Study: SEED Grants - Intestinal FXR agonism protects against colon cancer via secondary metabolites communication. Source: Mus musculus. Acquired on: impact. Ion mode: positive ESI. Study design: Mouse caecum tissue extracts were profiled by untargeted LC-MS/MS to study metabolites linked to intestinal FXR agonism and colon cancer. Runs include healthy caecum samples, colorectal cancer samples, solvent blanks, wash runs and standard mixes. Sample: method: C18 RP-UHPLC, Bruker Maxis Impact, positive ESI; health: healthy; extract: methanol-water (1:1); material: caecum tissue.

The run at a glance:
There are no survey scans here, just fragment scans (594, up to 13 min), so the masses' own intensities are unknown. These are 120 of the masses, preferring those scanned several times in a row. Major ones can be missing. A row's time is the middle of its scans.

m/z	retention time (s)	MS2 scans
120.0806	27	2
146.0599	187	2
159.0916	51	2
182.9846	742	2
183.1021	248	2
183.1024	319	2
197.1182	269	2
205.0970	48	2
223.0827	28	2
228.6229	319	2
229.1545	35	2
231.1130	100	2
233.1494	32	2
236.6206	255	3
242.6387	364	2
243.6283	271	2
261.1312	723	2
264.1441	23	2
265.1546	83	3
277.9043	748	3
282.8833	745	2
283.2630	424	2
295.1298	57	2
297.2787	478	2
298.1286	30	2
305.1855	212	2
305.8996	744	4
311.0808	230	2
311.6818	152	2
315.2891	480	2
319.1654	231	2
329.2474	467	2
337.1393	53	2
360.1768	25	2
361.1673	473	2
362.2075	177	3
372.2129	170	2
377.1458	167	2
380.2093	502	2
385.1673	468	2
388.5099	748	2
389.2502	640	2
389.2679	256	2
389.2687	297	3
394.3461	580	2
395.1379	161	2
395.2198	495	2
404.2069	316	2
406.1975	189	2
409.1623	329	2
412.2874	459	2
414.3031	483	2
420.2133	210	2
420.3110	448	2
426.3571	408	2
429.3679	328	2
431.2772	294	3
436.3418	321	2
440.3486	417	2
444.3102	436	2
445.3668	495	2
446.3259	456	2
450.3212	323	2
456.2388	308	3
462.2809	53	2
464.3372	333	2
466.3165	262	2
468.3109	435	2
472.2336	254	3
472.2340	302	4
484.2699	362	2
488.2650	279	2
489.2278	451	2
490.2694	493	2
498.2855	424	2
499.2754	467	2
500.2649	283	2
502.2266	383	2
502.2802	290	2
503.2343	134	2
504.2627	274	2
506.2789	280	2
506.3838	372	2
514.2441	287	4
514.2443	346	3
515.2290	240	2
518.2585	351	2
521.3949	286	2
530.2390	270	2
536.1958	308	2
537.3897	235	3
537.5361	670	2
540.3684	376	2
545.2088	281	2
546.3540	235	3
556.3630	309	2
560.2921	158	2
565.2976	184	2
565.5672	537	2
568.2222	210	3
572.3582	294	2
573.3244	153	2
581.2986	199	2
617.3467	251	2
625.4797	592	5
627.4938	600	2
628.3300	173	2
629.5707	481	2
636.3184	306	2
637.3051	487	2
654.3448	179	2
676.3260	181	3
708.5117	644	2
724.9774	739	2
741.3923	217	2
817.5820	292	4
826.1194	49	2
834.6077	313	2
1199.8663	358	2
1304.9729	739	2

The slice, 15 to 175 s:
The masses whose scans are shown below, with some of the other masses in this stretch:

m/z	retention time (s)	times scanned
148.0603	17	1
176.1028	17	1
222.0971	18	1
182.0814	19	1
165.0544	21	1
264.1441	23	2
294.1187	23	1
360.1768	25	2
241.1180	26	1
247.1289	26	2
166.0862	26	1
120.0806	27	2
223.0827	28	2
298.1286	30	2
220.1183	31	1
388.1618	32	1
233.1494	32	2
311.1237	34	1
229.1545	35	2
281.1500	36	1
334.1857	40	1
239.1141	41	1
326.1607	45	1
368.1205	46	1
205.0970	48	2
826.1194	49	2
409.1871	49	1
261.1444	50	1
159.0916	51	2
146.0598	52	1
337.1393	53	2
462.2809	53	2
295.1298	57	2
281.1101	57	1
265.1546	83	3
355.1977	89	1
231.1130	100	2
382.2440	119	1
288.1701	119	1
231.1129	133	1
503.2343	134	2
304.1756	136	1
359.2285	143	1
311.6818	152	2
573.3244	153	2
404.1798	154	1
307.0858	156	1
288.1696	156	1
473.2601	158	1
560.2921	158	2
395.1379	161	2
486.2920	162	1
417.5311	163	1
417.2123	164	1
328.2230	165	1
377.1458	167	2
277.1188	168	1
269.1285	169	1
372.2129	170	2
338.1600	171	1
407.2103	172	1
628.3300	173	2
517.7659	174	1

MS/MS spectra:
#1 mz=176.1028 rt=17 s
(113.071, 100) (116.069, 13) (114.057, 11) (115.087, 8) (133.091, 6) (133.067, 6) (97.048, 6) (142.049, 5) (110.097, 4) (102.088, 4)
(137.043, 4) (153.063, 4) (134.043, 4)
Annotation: Likely Citrulline, NC(=O)NCCCC(N)C(=O)O (C6H13N3O3, [M+H]+). Class: Carboxylic acids and derivatives. This scan alone may not settle the call.
Peak assignments:
m/z 113.071 C5H9N2O+ (CH5NO2 lost)
m/z 115.087 C5H11N2O+ (CH3NO2 lost)
Structure candidates for C6H13N3O3 [M+H]+, most likely first:
Citrulline, NC(=O)NCCCC(N)C(=O)O (87%)
other (13%)

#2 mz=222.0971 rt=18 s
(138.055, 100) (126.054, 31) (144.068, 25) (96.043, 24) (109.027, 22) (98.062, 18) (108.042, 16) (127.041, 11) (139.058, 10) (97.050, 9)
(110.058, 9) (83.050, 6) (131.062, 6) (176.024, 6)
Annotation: Tentatively N-acetylglucosamine, CC(=O)NC1C(O)OC(CO)C(O)C1O or a related isomer (C8H15NO6, [M+H]+). Class: Organooxygen compounds.
Peak assignments:
m/z 83.050 C5H7O+ (C3H9NO5 lost)
m/z 126.054 C6H8NO2+
m/z 138.055 C7H8NO2+
Structure candidates for C8H15NO6 [M+H]+, most likely first:
N-acetylglucosamine, CC(=O)NC1C(O)OC(CO)C(O)C1O (28%)
N-Acetyl-D-Mannosamine, CC(=O)NC(C=O)C(O)C(O)C(O)CO (25%)
C=C(O)NC1C(O)OC(CO)C(O)C1O (3%)
CC(=O)NC1C(O)C(O)OC(CO)C1O (3%)
other (41%)

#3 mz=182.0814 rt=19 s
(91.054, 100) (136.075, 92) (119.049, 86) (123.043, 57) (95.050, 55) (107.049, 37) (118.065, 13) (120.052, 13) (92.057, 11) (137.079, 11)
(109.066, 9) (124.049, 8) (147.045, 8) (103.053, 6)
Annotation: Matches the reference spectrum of Tyrosine. Formula C9H11NO3, ion [M+H]+, structure NC(Cc1ccc(O)cc1)C(=O)O.
Peak assignments:
m/z 91.054 C7H7+ benzyl/tropylium
m/z 95.050 C6H7O+ (*c1ccc(O)cc1)
m/z 107.049 C7H7O+ hydroxybenzyl
m/z 109.066 C7H9O+ (*Cc1ccc(O)cc1)
m/z 118.065 C8H8N+ (CH2O2 + H2O lost)
m/z 119.049 C8H7O+ (CH5NO2 lost)
m/z 123.043 C7H7O2+ (C2H5NO lost)
m/z 136.075 C8H10NO+ tyrosine immonium

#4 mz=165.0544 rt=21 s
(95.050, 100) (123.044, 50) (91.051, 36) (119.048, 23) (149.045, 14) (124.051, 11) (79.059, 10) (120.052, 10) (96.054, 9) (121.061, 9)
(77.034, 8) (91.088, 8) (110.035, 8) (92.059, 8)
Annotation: Elutes with scan 3, and together they fit one molecule, C9H11NO3, as [M+H]+ there and [M+H-NH3]+ here. So this ion is probably C9H9O3+.
Peak assignments:
m/z 95.050 C6H7O+ (C3H2O2 lost)
m/z 119.048 C8H7O+ (CH2O2 lost)
m/z 123.044 C7H7O2+ (C2H2O lost)
m/z 124.051 C7H8O2+•

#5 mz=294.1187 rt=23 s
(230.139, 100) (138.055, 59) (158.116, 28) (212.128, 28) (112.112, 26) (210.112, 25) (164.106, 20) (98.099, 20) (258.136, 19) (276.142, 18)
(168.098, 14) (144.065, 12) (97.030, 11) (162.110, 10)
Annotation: The ion is C11H20NO8+. This scan alone may not settle the call.

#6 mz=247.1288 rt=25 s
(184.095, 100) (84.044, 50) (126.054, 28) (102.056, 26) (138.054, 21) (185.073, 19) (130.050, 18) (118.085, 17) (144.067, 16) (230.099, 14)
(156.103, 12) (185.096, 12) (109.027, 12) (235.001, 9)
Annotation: Likely formula C10H18N2O5 ([M+H]+, ion C10H19N2O5+).

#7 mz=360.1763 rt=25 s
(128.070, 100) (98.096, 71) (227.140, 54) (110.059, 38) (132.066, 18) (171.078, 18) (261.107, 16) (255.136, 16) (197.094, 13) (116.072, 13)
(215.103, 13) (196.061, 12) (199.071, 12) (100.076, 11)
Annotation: Tentative composition C15H26N3O7+. This ion alone may not settle the call.
Peak assignments:
m/z 98.096 C6H12N+
m/z 100.076 C5H10NO+
m/z 110.059 C6H8NO+
m/z 128.070 C6H10NO2+
m/z 132.066 C5H10NO3+
m/z 197.094 C12H11N3+•
m/z 199.071 C8H11N2O4+ (C7H15NO3 lost)
m/z 215.103 C9H15N2O4+ (C6H11NO3 lost)
m/z 261.107 C10H17N2O6+ (C5H9NO lost)

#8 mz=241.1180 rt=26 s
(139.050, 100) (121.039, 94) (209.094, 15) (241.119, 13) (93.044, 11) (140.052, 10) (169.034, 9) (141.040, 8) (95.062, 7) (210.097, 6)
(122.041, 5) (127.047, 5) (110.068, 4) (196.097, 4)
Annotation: Tentative composition C11H17N2O4+. This scan alone may not settle the call.
Peak assignments:
m/z 93.044 C5H5N2+ (C6H12O4 lost)
m/z 121.039 C6H5N2O+ (C5H12O3 lost)
m/z 139.050 C6H7N2O2+ (C5H10O2 lost)
m/z 196.097 C10H14NO3+ (CH3NO lost)
m/z 241.119 C11H17N2O4+ (precursor)

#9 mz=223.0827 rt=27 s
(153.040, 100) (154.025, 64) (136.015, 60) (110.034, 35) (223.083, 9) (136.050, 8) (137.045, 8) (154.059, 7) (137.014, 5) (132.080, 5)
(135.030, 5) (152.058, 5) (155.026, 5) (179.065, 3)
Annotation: Likely formula C9H10N4O3 ([M+H]+, ion C9H11N4O3+). Class: Imidazopyrimidines.
Peak assignments:
m/z 110.034 C4H4N3O+ (C5H7NO2 lost)
m/z 135.030 C5H3N4O+ (C4H8O2 lost)
m/z 136.050 C6H6N3O+ (C3H5NO2 lost)
m/z 137.045 C5H5N4O+ (C4H6O2 lost)
m/z 153.040 C5H5N4O2+ (C4H6O lost)
m/z 154.025 C5H4N3O3+ (C4H7N lost)
m/z 223.083 C9H11N4O3+ (precursor)

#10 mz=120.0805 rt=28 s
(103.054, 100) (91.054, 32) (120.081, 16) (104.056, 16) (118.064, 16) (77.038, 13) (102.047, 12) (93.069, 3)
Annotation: The ion is C8H10N+.
Peak assignments:
m/z 77.038 C6H5+ (C2H5N lost)
m/z 91.054 C7H7+ (CH3N lost)
m/z 102.047 C8H6+•
m/z 103.054 C8H7+ (NH3 lost)
m/z 120.081 C8H10N+ (precursor)

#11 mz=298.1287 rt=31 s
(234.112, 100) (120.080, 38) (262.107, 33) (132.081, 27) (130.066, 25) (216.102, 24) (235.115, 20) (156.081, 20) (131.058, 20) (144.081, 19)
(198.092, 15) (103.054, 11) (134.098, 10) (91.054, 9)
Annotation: Likely formula C14H19NO6 ([M+H]+, ion C14H20NO6+).
Peak assignments:
m/z 91.054 C7H7+
m/z 103.054 C8H7+ (C6H13NO6 lost)
m/z 120.080 C8H10N+ (C6H10O6 lost)
m/z 130.066 C9H8N+ (C5H12O6 lost)
m/z 132.081 C9H10N+ (C5H10O6 lost)
m/z 144.081 C10H10N+ (C4H10O6 lost)
m/z 156.081 C11H10N+
m/z 198.092 C13H12NO+
m/z 216.102 C13H14NO2+
m/z 234.112 C13H16NO3+ (CH2O2 + H2O lost)
m/z 262.107 C14H16NO4+ (2 H2O lost)
Structure candidates for C14H19NO6 [M+H]+, most likely first:
O=C(O)C(Cc1ccccc1)NCC1(O)OCC(O)C1O (28%)
O=CC(NC(Cc1ccccc1)C(=O)O)C(O)C(O)CO (in silico) (5%)
O=C(O)C(Cc1ccccc1)N=CC(O)C(O)C(O)CO (in silico) (3%)
other (64%)

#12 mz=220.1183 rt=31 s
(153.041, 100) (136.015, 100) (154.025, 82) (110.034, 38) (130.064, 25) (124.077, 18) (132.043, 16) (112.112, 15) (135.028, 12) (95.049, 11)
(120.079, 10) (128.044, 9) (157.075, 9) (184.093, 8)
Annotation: Tentative composition C9H18NO5+. Some main peaks are unassigned, so the spectrum may be mixed.

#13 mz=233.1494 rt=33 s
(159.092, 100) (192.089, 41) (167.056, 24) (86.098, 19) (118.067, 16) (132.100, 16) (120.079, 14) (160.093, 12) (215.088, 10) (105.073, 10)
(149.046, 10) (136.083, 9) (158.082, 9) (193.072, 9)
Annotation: Tentative composition C10H21N2O4+.

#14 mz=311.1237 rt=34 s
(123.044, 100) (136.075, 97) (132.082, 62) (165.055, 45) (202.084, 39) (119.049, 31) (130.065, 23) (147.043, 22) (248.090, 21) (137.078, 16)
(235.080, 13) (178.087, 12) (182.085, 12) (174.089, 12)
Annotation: [M+H]+ of C14H18N2O6; probably Glutamyltyrosine, NC(CCC(=O)NC(Cc1ccc(O)cc1)C(=O)O)C(=O)O or a near isomer. Class: Carboxylic acids and derivatives.
Peak assignments:
m/z 119.049 C8H7O+ (C6H12N2O5 lost)
m/z 123.044 C7H7O2+ (C7H12N2O4 lost)
m/z 130.065 C9H8N+ (C5H11NO6 lost)
m/z 136.075 C8H10NO+ (C6H9NO5 lost)
m/z 165.055 C9H9O3+ (C5H10N2O3 lost)
m/z 178.087 C10H12NO2+ (C4H7NO4 lost)
Structure candidates for C14H18N2O6 [M+H]+, most likely first:
Glutamyltyrosine, NC(CCC(=O)NC(Cc1ccc(O)cc1)C(=O)O)C(=O)O (47%)
alpha-Glutamyl-Tyrosine, NC(CCC(=O)O)C(=O)NC(Cc1ccc(O)cc1)C(=O)O (9%)
tyrosylglutamic acid, NC(Cc1ccc(O)cc1)C(=O)NC(CCC(=O)O)C(=O)O (7%)
other (37%)

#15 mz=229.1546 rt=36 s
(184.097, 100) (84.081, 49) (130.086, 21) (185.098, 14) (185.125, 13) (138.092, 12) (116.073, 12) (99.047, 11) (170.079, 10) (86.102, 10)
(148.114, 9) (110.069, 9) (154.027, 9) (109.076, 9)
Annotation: Likely formula C11H20N2O3 ([M+H]+, ion C11H21N2O3+).
Peak assignments:
m/z 84.081 C5H10N+ (C6H11NO3 lost)
m/z 109.076 C6H9N2+ (C5H12O3 lost)
m/z 130.086 C6H12NO2+ (C5H9NO lost)
m/z 138.092 C8H12NO+ (C3H9NO2 lost)
m/z 184.097 C9H14NO3+ (C2H7N lost)

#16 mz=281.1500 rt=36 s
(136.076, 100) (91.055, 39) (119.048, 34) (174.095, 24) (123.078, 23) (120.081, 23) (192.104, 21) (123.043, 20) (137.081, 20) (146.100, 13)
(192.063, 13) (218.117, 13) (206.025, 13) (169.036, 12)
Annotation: Likely formula C14H20N2O4 ([M+H]+, ion C14H21N2O4+). This scan alone may not settle the call.
Peak assignments:
m/z 91.055 C7H7+ (C7H14N2O4 lost)
m/z 120.081 C8H10N+ (C6H11NO4 lost)
m/z 123.043 C7H7O2+ (C7H14N2O2 lost)
m/z 136.076 C8H10NO+ (C6H11NO3 lost)
m/z 218.117 C13H16NO2+ (CH5NO2 lost)
Structure candidates for C14H20N2O4 [M+H]+, most likely first:
Tyrosyl-Valine, CC(C)C(NC(=O)C(N)Cc1ccc(O)cc1)C(=O)O (18%)
2-(5-aminopentanoylamino)-3-(4-hydroxyphenyl)propanoic acid, NCCCCC(=O)NC(Cc1ccc(O)cc1)C(=O)O (7%)
CC(N)C(C)C(=O)NC(Cc1ccc(O)cc1)C(=O)O (4%)
Val-Tyr, CC(C)C(N)C(=O)NC(Cc1ccc(O)cc1)C(=O)O (3%)
other (68%)

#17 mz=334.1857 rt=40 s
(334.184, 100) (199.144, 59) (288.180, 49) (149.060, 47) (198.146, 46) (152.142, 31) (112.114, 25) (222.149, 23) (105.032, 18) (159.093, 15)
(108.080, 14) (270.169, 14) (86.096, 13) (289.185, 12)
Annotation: The ion is C15H28NO7+. This scan alone may not settle the call.

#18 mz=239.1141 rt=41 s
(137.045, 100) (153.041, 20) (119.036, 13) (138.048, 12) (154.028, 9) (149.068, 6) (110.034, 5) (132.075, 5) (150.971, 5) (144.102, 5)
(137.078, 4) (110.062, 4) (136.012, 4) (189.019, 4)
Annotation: Tentative composition C10H15N4O3+.
Peak assignments:
m/z 110.034 C4H4N3O+ (C6H11NO2 lost)
m/z 137.045 C5H5N4O+ (C5H10O2 lost)
m/z 144.102 C7H14NO2+ (C3HN3O lost)
m/z 153.041 C5H5N4O2+ (C5H10O lost)

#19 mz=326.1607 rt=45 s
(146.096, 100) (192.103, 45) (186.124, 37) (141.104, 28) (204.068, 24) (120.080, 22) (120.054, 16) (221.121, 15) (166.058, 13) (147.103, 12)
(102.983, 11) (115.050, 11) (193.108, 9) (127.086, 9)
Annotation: Tentative composition C16H24NO6+. This scan alone may not settle the call.

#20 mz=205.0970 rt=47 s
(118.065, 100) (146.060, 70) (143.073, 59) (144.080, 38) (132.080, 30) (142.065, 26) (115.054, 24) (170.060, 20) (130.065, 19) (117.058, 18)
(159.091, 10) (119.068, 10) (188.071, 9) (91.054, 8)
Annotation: Neutral formula C11H12N2O2 ([M+H]+); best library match Tryptophan, SMILES c1ccc2c(CC(N)C(=O)O)c[nH]c2c1. Stereochemistry is not determined. Belongs to Organoheterocyclic compounds / Indoles and derivatives.
Peak assignments:
m/z 91.054 C7H7+ (C4H6N2O2 lost)
m/z 115.054 C9H7+ (C2H6N2O2 lost)
m/z 117.058 C8H7N+•
m/z 118.065 C8H8N+ (*c1c[nH]c2ccccc12)
m/z 130.065 C9H8N+ indolylmethyl (quinolinium)
m/z 132.080 C9H10N+ (*Cc1c[nH]c2ccccc12)
m/z 142.065 C10H8N+ (CH5NO2 lost)
m/z 143.073 C10H9N+•
m/z 144.080 C10H10N+ (CH3NO2 lost)
m/z 146.060 C9H8NO+ (C2H5NO lost)
m/z 159.091 C10H11N2+ tryptophan immonium
m/z 170.060 C11H8NO+ (H2O + NH3 lost)
m/z 188.071 C11H10NO2+ (NH3 lost)

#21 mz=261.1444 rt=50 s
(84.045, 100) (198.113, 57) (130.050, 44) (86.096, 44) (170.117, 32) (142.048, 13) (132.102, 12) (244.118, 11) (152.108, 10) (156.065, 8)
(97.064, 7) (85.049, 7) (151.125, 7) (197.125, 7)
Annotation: [M+H]+ of C11H20N2O5; probably gamma-Glutamylleucine, CC(C)CC(NC(=O)CCC(N)C(=O)O)C(=O)O or a near isomer. Class: Carboxylic acids and derivatives.
Peak assignments:
m/z 84.045 C4H6NO+ (C7H15NO4 lost)
m/z 86.096 C5H12N+ (C6H9NO5 lost)
m/z 97.064 C6H9O+ (C5H12N2O4 lost)
m/z 130.050 C5H8NO3+ (C6H13NO2 lost)
m/z 132.102 C6H14NO2+ (C5H7NO3 lost)
m/z 152.108 C9H14NO+ (C2H7NO4 lost)
m/z 156.065 C7H10NO3+ (C4H11NO2 lost)
m/z 170.117 C9H16NO2+ (C2H5NO3 lost)
m/z 198.113 C10H16NO3+ (CH5NO2 lost)
m/z 244.118 C11H18NO5+ (NH3 lost)
Structure candidates for C11H20N2O5 [M+H]+, most likely first:
gamma-Glutamylleucine, CC(C)CC(NC(=O)CCC(N)C(=O)O)C(=O)O (46%)
gamma-Glu-Ile, CCC(C)C(NC(=O)CCC(N)C(=O)O)C(=O)O (5%)
CC(C)CC(NC(CCC(N)=O)C(=O)O)C(=O)O (4%)
Glu-Leu, CC(C)CC(NC(=O)C(N)CCC(=O)O)C(=O)O (3%)
other (42%)

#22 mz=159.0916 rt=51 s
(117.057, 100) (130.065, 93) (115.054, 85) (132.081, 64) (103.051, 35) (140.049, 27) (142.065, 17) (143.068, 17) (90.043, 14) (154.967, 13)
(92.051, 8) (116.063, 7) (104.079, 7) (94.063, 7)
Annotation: Likely formula C10H10N2 ([M+H]+, ion C10H11N2+). Class: Indoles and derivatives.
Peak assignments:
m/z 115.054 C9H7+ (CH4N2 lost)
m/z 117.057 C8H7N+•
m/z 130.065 C9H8N+ (CH3N lost)
m/z 132.081 C9H10N+ (HCN lost)
m/z 142.065 C10H8N+ (NH3 lost)
Structure candidates for C10H10N2 [M+H]+, most likely first:
1,2,3,4-tetrahydropyrrolo[2,3-b]indole, c1ccc2c3c([nH]c2c1)NCC3 (39%)
3-(aziridin-2-yl)-1H-indole, c1ccc2c(C3CN3)c[nH]c2c1 (10%)
2-(1H-indol-3-yl)ethanimine, N=CCc1c[nH]c2ccccc12 (6%)
other (45%)

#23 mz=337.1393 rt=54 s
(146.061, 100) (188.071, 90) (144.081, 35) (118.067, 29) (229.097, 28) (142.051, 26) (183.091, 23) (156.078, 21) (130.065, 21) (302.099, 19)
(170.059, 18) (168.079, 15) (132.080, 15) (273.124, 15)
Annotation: Likely formula C16H20N2O6 ([M+H]+, ion C16H21N2O6+).
Peak assignments:
m/z 130.065 C9H8N+
m/z 132.080 C9H10N+
m/z 142.051 C6H8NO3+ (C10H13NO3 lost)
m/z 144.081 C10H10N+ (C6H11NO6 lost)
m/z 146.061 C9H8NO+ (C7H13NO5 lost)
m/z 170.059 C11H8NO+ (C5H13NO5 lost)
m/z 183.091 C12H11N2+ (C4H10O6 lost)
m/z 188.071 C11H10NO2+ (C5H11NO4 lost)
m/z 229.097 C13H13N2O2+ (C3H8O4 lost)
Structure candidates for C16H20N2O6 [M+H]+, most likely first:
NC(Cc1cn(C2OCC(O)C(O)C2O)c2ccccc12)C(=O)O (11%)
NC(Cc1cn(C2OC(CO)C(O)C2O)c2ccccc12)C(=O)O (in silico) (9%)
O=C(O)C1Cc2c([nH]c3ccccc23)C(C(O)C(O)C(O)CO)N1 (8%)
NC(Cc1c(C2OCC(O)C(O)C2O)[nH]c2ccccc12)C(=O)O (7%)
other (65%)

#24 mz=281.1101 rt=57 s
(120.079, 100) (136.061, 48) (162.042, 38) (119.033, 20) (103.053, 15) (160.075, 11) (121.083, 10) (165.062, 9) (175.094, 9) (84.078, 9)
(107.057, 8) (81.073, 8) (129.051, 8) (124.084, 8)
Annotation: Small ions: 136.061 C5H6N5+.

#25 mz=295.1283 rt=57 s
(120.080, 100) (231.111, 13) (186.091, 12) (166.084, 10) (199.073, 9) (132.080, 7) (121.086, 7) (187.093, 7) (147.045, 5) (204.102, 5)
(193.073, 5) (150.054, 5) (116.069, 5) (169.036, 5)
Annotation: Likely formula C14H18N2O5 ([M+H]+, ion C14H19N2O5+). Class: Carboxylic acids and derivatives.
Peak assignments:
m/z 120.080 C8H10N+ (C6H9NO5 lost)
m/z 132.080 C9H10N+ (C5H9NO5 lost)
m/z 150.054 C8H8NO2+ (C6H11NO3 lost)
m/z 186.091 C12H12NO+ (C2H7NO4 lost)
m/z 204.102 C12H14NO2+ (C2H5NO3 lost)
m/z 231.111 C13H15N2O2+ (CH2O2 + H2O lost)
Structure candidates for C14H18N2O5 [M+H]+, most likely first:
Glutamylphenylalanine, NC(CCC(=O)NC(Cc1ccccc1)C(=O)O)C(=O)O (38%)
CC(=O)NC(CO)C(=O)NC(Cc1ccccc1)C(=O)O (4%)
other (58%)

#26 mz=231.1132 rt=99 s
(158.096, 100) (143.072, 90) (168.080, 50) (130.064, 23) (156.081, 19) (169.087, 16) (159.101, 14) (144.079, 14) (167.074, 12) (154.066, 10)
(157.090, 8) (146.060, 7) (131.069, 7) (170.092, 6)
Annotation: [M+H]+, C13H14N2O2, CC1NC(C(=O)O)Cc2c1[nH]c1ccccc21, Tetrahydroharman-3-carboxylic acid [level 2]. Class: Alkaloids and derivatives / Harmala alkaloids.
Peak assignments:
m/z 143.072 C10H9N+•
m/z 146.060 C9H8NO+ (C4H7NO lost)
m/z 156.081 C11H10N+ (C2H5NO2 lost)
m/z 158.096 C11H12N+ (C2H3NO2 lost)
m/z 168.080 C12H10N+ (CH5NO2 lost)

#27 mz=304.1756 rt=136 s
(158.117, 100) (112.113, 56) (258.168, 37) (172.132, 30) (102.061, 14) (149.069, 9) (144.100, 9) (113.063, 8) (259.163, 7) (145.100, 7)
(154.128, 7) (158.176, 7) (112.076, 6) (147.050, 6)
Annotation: Tentative composition C14H26NO6+. Class: Carboxylic acids and derivatives.
Peak assignments:
m/z 112.076 C6H10NO+ (C8H16O5 lost)
m/z 145.100 C11H13+
m/z 158.117 C8H16NO2+ (C6H10O4 lost)
m/z 172.132 C9H18NO2+ (C5H8O4 lost)

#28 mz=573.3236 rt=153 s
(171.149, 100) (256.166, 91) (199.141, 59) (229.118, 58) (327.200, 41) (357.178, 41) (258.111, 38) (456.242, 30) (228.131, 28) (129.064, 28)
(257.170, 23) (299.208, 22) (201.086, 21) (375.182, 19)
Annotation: Likely formula C25H44N6O9 ([M+H]+, ion C25H45N6O9+).
Peak assignments:
m/z 171.149 C9H19N2O+
m/z 201.086 C6H11N5O3+•
m/z 229.118 C10H17N2O4+
m/z 258.111 C13H14N4O2+•
m/z 327.200 C14H31O8+
m/z 357.178 C17H27NO7+•
m/z 375.182 C10H27N6O9+ (C15H18 lost)
Structure candidates for C25H44N6O9 [M+H]+, most likely first:
CC(NC(=O)CNC(=O)C(NC(=O)C(N)C(C)C)C(C)C)C(=O)NC(CCC(=O)O)C(=O)NC(C(=O)O)C(C)C (in silico) (11%)
other (89%)

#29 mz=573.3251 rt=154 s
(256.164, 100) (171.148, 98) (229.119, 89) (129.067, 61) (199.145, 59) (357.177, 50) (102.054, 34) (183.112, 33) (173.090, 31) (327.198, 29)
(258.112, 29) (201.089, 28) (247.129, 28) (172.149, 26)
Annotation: Likely formula C25H44N6O9 ([M+H]+, ion C25H45N6O9+).
Peak assignments:
m/z 102.054 C4H8NO2+
m/z 171.148 C9H19N2O+
m/z 183.112 C9H15N2O2+
m/z 199.145 C10H19N2O2+
m/z 201.089 C11H11N3O+•
m/z 229.119 C11H13N6+
m/z 247.129 C11H15N6O+
m/z 258.112 C15H16NO3+
m/z 327.198 C10H27N6O6+
m/z 357.177 C15H25N4O6+
Structure candidates for C25H44N6O9 [M+H]+, most likely first:
CC(NC(=O)CNC(=O)C(NC(=O)C(N)C(C)C)C(C)C)C(=O)NC(CCC(=O)O)C(=O)NC(C(=O)O)C(C)C (in silico) (11%)
other (89%)

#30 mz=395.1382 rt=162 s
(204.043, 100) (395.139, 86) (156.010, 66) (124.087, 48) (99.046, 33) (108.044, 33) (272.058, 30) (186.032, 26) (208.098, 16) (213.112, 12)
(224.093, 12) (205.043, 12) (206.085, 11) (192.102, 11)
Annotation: Likely formula C17H22N4O5S ([M+H]+, ion C17H23N4O5S+). Class: Benzene and substituted derivatives.
Peak assignments:
m/z 108.044 C6H6NO+
m/z 124.087 C6H10N3+
m/z 156.010 C6H6NO2S+
m/z 186.032 C6H8N3O2S+
m/z 192.102 C11H14NO2+
m/z 205.043 C10H9N2OS+ (C7H14N2O4 lost)
m/z 272.058 C11H14NO5S+ (C6H9N3 lost)
m/z 395.139 C17H23N4O5S+ (precursor)
Structure candidates for C17H22N4O5S [M+H]+, most likely first:
Cc1cc(C)nc(NS(=O)(=O)c2ccc(NC3CC(O)C(CO)O3)cc2)n1 (in silico) (17%)
other (83%)

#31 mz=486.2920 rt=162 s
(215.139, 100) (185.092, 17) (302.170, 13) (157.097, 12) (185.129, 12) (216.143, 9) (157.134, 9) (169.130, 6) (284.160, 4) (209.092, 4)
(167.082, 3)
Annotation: Likely formula C22H39N5O7 ([M+H]+, ion C22H40N5O7+). Class: Polypeptides.
Peak assignments:
m/z 157.097 C7H13N2O2+
m/z 185.092 C8H13N2O3+
m/z 215.139 C10H19N2O3+
m/z 284.160 C13H22N3O4+
m/z 302.170 C13H24N3O5+ (C9H16N2O2 lost)
Structure candidates for C22H39N5O7 [M+H]+, most likely first:
CC(C)CC(N)C(=O)NC(C)C(=O)NC(CO)C(=O)N1CCCC1C(=O)NC(C(=O)O)C(C)C (in silico) (9%)
CC(C)CC(NC(=O)C(C)N)C(=O)NC(CO)C(=O)N1CCCC1C(=O)NC(C(=O)O)C(C)C (in silico) (3%)
other (88%)

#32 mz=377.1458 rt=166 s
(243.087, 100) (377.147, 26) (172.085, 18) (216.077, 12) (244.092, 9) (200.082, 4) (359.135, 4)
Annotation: C17H20N4O6, seen as [M+H]+. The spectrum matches Riboflavin, Cc1cc2nc3c(=O)[nH]c(=O)nc-3n(CC(O)C(O)C(O)CO)c2cc1C (MSI level 2). Stereochemistry is not determined.
Peak assignments:
m/z 200.082 C11H10N3O+ (C6H11NO5 lost)
m/z 243.087 C12H11N4O2+ (*n1c2nc(=O)[nH]c(=O)c-2nc2cc(C)c(C)cc21)
m/z 359.135 C17H19N4O5+ (H2O lost)
m/z 377.147 C17H21N4O6+ (precursor)

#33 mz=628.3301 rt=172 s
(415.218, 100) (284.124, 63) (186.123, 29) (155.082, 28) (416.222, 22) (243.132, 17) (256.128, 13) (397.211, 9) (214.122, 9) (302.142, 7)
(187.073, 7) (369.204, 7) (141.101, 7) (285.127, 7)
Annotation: Likely formula C27H45N7O10 ([M+H]+, ion C27H46N7O10+).
Peak assignments:
m/z 141.101 C7H13N2O+
m/z 155.082 C7H11N2O2+
m/z 186.123 C8H16N3O2+
m/z 187.073 C8H7N6+
m/z 214.122 C14H16NO+
m/z 243.132 C9H17N5O3+•
m/z 256.128 C11H18N3O4+
m/z 284.124 C12H18N3O5+
m/z 415.218 C18H31N4O7+
Structure candidates for C27H45N7O10 [M+H]+, most likely first:
CCC(C)C(NC(=O)C(CCC(=O)O)NC(=O)CNC(=O)C1CCCN1C(=O)C(NC(=O)C(N)CC(N)=O)C(C)C)C(=O)O (in silico) (8%)
CC(C)CC(NC(=O)C(CCC(=O)O)NC(=O)CNC(=O)C1CCCN1C(=O)C(NC(=O)C(N)CC(N)=O)C(C)C)C(=O)O (in silico) (3%)
other (89%)

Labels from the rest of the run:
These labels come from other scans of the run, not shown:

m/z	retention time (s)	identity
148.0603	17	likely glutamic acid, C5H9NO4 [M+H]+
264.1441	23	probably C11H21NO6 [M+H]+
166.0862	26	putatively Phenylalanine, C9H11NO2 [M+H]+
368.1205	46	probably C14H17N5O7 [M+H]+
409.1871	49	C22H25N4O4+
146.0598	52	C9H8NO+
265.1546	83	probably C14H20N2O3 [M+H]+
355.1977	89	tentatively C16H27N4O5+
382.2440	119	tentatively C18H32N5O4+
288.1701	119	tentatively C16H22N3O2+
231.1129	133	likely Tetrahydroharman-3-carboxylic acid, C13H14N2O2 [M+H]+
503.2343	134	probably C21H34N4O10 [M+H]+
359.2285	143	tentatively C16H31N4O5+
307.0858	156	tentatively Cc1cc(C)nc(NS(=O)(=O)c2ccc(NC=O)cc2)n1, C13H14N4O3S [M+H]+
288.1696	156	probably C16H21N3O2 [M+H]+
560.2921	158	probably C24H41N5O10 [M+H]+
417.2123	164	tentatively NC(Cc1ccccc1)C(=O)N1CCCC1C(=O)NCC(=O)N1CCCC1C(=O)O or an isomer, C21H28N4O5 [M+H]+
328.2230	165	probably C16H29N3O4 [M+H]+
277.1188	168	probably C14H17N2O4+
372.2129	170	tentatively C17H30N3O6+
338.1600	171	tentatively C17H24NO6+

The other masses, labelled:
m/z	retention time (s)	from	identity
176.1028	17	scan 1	likely Citrulline, C6H13N3O3 [M+H]+
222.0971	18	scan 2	tentatively N-acetylglucosamine or an isomer, C8H15NO6 [M+H]+
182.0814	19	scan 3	putatively Tyrosine, C9H11NO3 [M+H]+
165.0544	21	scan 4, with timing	probably [M+H-NH3]+ of the molecule that gives 182.0814 (putatively Tyrosine)
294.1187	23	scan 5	probably C11H20NO8+
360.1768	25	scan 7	tentatively C15H26N3O7+
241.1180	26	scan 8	tentatively C11H17N2O4+
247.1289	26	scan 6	probably C10H18N2O5 [M+H]+
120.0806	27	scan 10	C8H10N+
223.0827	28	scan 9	probably C9H10N4O3 [M+H]+
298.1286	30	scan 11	probably C14H19NO6 [M+H]+
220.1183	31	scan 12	tentatively C9H18NO5+ (the spectrum may be mixed)
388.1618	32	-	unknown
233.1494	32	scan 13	tentatively C10H21N2O4+
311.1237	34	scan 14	likely Glutamyltyrosine or an isomer, C14H18N2O6 [M+H]+
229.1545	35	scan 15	probably C11H20N2O3 [M+H]+
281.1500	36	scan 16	probably C14H20N2O4 [M+H]+
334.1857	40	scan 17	probably C15H28NO7+
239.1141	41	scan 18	tentatively C10H15N4O3+
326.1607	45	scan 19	tentatively C16H24NO6+
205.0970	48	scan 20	putatively Tryptophan, C11H12N2O2 [M+H]+
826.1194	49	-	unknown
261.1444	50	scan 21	likely gamma-Glutamylleucine or an isomer, C11H20N2O5 [M+H]+
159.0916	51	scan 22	probably C10H10N2 [M+H]+
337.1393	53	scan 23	probably C16H20N2O6 [M+H]+
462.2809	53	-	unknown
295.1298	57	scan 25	probably C14H18N2O5 [M+H]+
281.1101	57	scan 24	unknown
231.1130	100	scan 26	putatively Tetrahydroharman-3-carboxylic acid, C13H14N2O2 [M+H]+
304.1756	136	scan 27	tentatively C14H26NO6+
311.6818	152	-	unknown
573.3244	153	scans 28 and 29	probably C25H44N6O9 [M+H]+
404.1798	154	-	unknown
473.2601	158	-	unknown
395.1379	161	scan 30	probably C17H22N4O5S [M+H]+
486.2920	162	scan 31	probably C22H39N5O7 [M+H]+
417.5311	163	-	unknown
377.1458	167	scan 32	putatively Riboflavin, C17H20N4O6 [M+H]+
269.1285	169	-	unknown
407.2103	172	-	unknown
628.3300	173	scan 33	probably C27H45N7O10 [M+H]+
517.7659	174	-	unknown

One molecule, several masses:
- At 19 s, 2 masses probably come from one molecule, putatively Tyrosine (C9H11NO3): 182.0814 [M+H]+ and 165.0544 [M+H-NH3]+.